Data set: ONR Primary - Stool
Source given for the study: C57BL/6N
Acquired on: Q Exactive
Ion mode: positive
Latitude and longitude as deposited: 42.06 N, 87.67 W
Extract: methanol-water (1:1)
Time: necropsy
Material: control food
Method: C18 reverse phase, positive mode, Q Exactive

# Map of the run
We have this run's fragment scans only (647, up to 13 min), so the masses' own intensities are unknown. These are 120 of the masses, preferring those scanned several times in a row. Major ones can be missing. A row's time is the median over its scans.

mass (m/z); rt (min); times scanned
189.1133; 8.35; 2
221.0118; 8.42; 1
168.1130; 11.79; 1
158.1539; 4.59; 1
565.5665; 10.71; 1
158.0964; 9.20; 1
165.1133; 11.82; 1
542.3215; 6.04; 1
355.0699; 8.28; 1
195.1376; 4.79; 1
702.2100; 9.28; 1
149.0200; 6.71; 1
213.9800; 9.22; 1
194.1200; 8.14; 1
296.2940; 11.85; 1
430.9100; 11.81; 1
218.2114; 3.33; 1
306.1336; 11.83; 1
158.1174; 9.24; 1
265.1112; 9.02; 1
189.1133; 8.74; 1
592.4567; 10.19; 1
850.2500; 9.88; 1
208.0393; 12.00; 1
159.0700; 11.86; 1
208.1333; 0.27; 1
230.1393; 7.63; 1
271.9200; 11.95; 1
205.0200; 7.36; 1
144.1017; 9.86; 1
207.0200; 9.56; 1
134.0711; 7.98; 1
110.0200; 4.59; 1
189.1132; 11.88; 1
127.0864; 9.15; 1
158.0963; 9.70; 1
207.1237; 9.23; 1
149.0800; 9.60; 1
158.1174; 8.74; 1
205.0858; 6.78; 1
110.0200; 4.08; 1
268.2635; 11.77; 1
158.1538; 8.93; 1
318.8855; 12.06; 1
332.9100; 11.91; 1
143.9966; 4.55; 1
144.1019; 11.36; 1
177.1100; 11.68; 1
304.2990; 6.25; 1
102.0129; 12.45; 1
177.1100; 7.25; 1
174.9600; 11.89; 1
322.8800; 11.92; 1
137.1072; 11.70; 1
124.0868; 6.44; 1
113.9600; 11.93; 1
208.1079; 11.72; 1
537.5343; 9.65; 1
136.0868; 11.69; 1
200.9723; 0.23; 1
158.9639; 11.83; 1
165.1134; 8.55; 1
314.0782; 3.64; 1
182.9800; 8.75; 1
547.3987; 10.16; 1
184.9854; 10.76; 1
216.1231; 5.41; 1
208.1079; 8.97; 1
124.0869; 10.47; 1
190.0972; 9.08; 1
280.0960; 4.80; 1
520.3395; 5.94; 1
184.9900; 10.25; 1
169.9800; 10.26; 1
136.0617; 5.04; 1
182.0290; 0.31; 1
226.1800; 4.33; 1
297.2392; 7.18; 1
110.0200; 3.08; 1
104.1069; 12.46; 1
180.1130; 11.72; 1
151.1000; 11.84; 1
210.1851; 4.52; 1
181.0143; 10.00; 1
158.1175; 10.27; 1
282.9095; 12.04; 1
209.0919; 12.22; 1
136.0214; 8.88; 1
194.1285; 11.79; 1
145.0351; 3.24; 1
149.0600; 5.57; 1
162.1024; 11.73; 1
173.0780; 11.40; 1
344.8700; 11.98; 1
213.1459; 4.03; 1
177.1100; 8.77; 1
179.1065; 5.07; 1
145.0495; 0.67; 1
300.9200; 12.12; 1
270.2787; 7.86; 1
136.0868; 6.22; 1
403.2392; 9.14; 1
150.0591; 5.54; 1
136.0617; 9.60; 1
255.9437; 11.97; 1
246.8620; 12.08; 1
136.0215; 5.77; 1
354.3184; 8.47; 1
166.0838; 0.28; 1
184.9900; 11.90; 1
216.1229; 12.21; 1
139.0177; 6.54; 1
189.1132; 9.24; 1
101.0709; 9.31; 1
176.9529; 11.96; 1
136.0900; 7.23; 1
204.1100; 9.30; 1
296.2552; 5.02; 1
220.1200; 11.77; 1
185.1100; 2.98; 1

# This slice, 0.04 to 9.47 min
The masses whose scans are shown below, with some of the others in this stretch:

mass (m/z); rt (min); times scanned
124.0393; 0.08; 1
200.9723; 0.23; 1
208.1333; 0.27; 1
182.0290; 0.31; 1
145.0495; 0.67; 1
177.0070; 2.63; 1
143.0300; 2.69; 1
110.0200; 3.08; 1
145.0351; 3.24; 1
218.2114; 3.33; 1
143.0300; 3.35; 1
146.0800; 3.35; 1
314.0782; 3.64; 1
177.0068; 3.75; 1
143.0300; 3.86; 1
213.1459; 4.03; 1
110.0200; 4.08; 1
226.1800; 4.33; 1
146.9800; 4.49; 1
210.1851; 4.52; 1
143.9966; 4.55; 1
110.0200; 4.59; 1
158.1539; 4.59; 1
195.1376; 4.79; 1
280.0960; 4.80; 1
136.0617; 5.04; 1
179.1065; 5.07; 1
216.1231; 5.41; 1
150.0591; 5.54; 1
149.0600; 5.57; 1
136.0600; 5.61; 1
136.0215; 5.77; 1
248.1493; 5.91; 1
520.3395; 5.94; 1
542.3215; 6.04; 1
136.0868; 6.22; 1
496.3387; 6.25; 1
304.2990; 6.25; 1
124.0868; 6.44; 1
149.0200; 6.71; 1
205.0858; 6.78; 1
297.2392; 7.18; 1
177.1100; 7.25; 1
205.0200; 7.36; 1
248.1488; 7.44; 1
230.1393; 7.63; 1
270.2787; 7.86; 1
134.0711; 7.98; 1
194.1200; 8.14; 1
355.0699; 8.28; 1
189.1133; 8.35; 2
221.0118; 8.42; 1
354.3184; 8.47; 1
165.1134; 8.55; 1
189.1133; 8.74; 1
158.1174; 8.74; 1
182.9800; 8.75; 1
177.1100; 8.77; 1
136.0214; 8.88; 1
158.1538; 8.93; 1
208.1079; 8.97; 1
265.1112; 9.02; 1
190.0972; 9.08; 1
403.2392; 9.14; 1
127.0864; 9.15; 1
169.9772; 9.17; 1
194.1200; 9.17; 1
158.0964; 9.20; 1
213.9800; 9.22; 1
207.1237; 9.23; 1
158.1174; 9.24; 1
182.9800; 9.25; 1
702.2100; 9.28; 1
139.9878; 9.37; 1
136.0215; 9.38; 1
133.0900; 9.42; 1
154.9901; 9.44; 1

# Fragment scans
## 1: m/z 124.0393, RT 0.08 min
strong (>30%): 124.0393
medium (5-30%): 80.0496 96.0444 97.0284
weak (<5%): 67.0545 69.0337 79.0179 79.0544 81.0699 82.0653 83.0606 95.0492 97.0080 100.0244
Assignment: C6H6NO2+; most likely C6H5NO2 as [M+H]+. No structure assigned. Confidence 0.93. Class: Pyridines and derivatives.
Peaks:
  m/z 124.0393 precursor
  m/z 97.0284 C5H5O2+
  m/z 96.0444 C5H6NO+
  m/z 80.0496 C5H6N+
  m/z 79.0179 C5H3O+
  m/z 69.0337 C4H5O+
Possible structures for C6H5NO2 [M+H]+ (probability):
  nicotinic acid, O=C(O)c1cccnc1, p=0.46
  Isonicotinic acid, O=C(O)c1ccncc1, p=0.07
  other, p=0.47

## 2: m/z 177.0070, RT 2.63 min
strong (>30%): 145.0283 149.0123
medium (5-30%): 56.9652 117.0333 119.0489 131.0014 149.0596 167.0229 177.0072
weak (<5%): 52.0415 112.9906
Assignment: Reads as calcium adduct ion (CaC4H9O5+). Confidence 0.82.

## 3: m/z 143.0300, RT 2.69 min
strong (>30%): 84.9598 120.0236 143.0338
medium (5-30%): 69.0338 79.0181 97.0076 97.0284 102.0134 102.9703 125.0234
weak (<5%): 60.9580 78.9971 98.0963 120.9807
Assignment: Not annotated.

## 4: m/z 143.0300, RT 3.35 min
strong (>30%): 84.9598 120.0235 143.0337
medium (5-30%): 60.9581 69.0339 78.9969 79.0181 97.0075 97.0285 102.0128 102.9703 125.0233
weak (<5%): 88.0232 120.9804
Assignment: Unknown.

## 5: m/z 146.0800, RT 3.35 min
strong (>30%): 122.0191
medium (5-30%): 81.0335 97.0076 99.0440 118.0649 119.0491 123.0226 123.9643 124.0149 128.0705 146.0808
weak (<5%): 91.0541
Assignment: Low-mass fragments fit 128.0705 C6H10NO2+, 99.0440 C5H7O2+.

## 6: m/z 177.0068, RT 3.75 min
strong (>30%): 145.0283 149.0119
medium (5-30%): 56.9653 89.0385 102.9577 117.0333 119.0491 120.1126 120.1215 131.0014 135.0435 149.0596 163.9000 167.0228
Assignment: Reads as calcium adduct ion (CaC4H9O5+). Confidence 0.82.

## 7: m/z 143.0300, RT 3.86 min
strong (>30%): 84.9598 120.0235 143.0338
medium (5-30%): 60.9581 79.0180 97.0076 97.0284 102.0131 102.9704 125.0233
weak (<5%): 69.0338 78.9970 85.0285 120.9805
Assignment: Unassigned.

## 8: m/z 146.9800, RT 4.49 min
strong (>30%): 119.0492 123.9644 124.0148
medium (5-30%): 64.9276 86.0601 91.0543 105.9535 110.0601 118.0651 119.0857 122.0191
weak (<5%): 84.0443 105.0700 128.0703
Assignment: Unknown.

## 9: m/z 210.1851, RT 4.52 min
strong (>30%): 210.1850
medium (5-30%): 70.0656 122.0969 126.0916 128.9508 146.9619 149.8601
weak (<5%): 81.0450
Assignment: Composition C13H24NO+; not identified further. Confidence 0.95.
Peaks:
  m/z 210.1850 precursor
  m/z 126.0916 C7H12NO+
  m/z 122.0969 C8H12N+
  m/z 70.0656 C4H8N+
Possible structures for C13H23NO [M+H]+ (probability):
  CC(C)C=C1CN2CCCC2C(C)(O)C1, p=0.20
  CC(C=C1CC(C)C2CCCN2C1)CO (in silico), p=0.03
  other, p=0.77

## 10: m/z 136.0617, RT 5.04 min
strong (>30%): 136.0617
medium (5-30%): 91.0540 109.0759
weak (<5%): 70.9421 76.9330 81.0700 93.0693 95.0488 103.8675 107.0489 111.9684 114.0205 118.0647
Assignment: Ion formula probably C5H6N5+.

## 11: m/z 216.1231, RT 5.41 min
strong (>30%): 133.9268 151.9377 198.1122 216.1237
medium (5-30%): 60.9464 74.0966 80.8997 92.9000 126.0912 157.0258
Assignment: Ion formula probably C10H18NO4+. The call may need more than this one scan. Some main peaks are unassigned, so the spectrum may be mixed.

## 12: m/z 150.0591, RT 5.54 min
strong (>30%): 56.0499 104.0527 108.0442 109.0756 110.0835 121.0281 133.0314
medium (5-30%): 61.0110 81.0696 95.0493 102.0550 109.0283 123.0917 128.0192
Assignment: Mass differences fit CH2O2 to 104.0527, CH4S to 102.0550. Low-mass fragments fit 102.0550 C4H8NO2+, 56.0499 C3H6N+.

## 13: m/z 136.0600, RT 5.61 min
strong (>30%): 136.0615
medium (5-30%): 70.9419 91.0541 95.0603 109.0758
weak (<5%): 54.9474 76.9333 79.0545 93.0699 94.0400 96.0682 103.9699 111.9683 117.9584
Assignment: Low-mass fragments fit 94.0400 C4H4N3+.

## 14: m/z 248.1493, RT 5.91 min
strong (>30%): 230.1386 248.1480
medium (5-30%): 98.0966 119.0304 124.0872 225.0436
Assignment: Mass differences fit H2O to 230.1386. Formula candidates: C11H22NO5+, score 0.85. If right, neutral C11H21NO5, [M+H]+. Assuming C11H22NO5+: fragments: 230.1386 C11H20NO4+, 98.0966 C6H12N+.

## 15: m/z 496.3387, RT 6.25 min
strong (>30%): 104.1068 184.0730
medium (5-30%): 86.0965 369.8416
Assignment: Composition C24H51NO7P+; not identified further. Confidence 1.00.
Peaks:
  m/z 184.0730 C5H15NO4P+
  m/z 104.1068 C5H14NO+
  m/z 86.0965 C5H12N+

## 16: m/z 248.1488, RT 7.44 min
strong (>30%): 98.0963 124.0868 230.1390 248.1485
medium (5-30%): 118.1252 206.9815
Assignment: C11H22NO5+; most likely C11H21NO5 as [M+H]+. No structure assigned. This scan alone may not settle the call. Confidence 0.76.
Peaks:
  m/z 248.1485 precursor
  m/z 230.1390 C11H20NO4+
  m/z 98.0963 C6H12N+

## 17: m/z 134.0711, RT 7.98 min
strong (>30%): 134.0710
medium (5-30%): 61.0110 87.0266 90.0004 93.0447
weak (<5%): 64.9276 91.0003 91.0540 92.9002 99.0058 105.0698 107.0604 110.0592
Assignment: C7H8N3+; most likely C7H7N3 as [M+H]+. No structure assigned.

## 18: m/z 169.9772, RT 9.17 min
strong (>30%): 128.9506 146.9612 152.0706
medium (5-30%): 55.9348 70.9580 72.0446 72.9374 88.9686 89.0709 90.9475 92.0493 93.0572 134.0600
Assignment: Reads as inorganic or metal-containing ion. Confidence 0.80.

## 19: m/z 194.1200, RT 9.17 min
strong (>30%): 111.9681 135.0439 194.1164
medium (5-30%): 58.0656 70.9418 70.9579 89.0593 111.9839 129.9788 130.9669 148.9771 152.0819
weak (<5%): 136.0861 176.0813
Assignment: C11H16NO2+; most likely C11H15NO2 as [M+H]+. No structure assigned.

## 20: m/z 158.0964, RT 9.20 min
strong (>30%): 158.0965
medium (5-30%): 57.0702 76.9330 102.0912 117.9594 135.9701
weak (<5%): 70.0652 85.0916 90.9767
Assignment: Reads as inorganic or metal-containing ion. This scan alone may not settle the call. Confidence 0.78.

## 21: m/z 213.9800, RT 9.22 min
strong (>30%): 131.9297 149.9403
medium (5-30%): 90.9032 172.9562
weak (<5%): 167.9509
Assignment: Reads as inorganic or metal-containing ion. Confidence 0.80.

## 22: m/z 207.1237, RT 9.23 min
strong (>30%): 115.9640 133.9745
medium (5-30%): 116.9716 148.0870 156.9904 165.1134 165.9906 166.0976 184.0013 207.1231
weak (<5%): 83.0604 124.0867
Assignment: Composition C10H15N4O+; not identified further. Another ion of the same compound would help confirm this. Some main peaks are unassigned, so the spectrum may be mixed.

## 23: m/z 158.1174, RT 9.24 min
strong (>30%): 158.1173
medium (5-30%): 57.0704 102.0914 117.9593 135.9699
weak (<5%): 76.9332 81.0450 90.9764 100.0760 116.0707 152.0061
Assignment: Ion formula probably C8H16NO2+. Confidence 0.50.
Peaks:
  m/z 158.1173 precursor
  m/z 116.0707 C5H10NO2+
  m/z 102.0914 C5H12NO+
  m/z 100.0760 C5H10NO+
  m/z 57.0704 C4H9+

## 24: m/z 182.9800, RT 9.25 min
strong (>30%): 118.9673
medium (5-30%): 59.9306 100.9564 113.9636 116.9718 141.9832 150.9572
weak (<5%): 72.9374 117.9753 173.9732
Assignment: Reads as inorganic or metal-containing ion. Confidence 0.80.

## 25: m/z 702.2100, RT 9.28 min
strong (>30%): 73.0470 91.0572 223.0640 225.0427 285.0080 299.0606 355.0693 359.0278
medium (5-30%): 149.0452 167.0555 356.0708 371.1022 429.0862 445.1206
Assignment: Reads as siloxane background ion. Confidence 0.95.

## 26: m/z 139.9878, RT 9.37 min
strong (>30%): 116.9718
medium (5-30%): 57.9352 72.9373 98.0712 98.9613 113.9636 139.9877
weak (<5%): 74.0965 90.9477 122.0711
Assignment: Reads as nickel adduct ion (NiC4H6N2+). Confidence 0.60.

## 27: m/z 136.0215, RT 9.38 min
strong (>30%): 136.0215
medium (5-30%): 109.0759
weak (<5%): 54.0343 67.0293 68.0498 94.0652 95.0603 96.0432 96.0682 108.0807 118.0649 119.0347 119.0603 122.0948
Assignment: Not annotated.

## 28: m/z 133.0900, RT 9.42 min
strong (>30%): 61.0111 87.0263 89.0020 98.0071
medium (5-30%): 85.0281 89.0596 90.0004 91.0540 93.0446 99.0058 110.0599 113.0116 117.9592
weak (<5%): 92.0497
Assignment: Low-mass fragments fit 91.0540 C7H7+.

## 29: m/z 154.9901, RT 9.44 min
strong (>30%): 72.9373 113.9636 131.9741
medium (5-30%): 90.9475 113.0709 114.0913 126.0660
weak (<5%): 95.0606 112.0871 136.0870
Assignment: Reads as inorganic or metal-containing ion. Confidence 0.80.

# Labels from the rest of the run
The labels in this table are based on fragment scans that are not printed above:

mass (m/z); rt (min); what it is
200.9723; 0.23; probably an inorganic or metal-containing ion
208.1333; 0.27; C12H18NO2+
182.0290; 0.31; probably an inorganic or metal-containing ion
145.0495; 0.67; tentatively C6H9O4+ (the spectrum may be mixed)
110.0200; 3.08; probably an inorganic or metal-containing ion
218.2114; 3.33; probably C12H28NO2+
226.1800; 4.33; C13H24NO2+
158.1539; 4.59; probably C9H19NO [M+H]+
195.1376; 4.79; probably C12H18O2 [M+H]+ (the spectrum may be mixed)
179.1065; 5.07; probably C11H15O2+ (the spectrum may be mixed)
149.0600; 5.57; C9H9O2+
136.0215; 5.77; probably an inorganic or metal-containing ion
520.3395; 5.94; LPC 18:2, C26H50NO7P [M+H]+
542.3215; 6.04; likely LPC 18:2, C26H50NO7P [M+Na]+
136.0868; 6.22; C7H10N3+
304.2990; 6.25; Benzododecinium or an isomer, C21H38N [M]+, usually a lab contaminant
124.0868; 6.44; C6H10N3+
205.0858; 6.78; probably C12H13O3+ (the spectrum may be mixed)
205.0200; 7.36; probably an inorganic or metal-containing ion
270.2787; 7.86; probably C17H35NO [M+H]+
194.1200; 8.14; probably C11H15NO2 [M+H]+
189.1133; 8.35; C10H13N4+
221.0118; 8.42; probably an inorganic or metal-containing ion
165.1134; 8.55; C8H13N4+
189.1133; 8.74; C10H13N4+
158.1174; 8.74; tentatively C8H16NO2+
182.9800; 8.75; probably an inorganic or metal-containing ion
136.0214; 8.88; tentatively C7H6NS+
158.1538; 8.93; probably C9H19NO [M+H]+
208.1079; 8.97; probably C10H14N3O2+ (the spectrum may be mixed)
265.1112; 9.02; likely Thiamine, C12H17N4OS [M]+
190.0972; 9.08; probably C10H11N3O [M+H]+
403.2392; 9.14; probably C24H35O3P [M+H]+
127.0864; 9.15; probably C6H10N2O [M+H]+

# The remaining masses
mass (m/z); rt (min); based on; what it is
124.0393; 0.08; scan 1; probably C6H5NO2 [M+H]+
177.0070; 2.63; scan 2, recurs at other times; probably a calcium adduct ion (perhaps background, or a peak's tail)
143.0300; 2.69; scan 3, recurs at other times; unknown (perhaps background, or a peak's tail)
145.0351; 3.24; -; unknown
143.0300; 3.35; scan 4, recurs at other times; unknown (perhaps background, or a peak's tail)
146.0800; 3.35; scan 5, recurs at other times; unknown (perhaps background, or a peak's tail)
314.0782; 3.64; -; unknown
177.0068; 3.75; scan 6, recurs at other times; probably a calcium adduct ion (perhaps background, or a peak's tail)
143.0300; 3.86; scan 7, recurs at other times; unknown (perhaps background, or a peak's tail)
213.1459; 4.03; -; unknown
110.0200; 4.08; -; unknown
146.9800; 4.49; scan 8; unknown
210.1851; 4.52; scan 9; C13H24NO+
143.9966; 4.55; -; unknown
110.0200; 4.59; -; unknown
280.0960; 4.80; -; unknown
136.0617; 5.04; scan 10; tentatively C5H6N5+
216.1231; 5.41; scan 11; tentatively C10H18NO4+ (the spectrum may be mixed)
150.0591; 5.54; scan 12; unknown
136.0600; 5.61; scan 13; unknown
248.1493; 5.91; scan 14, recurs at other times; unknown (perhaps background, or a peak's tail)
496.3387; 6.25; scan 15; C24H51NO7P+
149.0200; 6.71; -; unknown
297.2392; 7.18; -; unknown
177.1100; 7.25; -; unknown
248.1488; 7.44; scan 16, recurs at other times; probably C11H21NO5 [M+H]+ (perhaps background, or a peak's tail)
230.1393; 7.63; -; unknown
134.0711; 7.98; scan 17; probably C7H7N3 [M+H]+
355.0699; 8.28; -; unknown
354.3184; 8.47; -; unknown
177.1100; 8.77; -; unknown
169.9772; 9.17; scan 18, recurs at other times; probably an inorganic or metal-containing ion (perhaps background, or a peak's tail)
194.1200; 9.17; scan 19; probably C11H15NO2 [M+H]+
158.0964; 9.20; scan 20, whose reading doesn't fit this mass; unknown
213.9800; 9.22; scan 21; probably an inorganic or metal-containing ion
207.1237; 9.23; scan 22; probably C10H15N4O+ (the spectrum may be mixed)
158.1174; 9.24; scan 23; tentatively C8H16NO2+
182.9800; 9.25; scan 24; probably an inorganic or metal-containing ion
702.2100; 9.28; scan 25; probably a siloxane background ion
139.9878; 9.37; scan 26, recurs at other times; probably a nickel adduct ion (perhaps background, or a peak's tail)
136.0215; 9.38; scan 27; unknown
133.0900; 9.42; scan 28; unknown
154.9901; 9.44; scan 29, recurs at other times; probably an inorganic or metal-containing ion (perhaps background, or a peak's tail)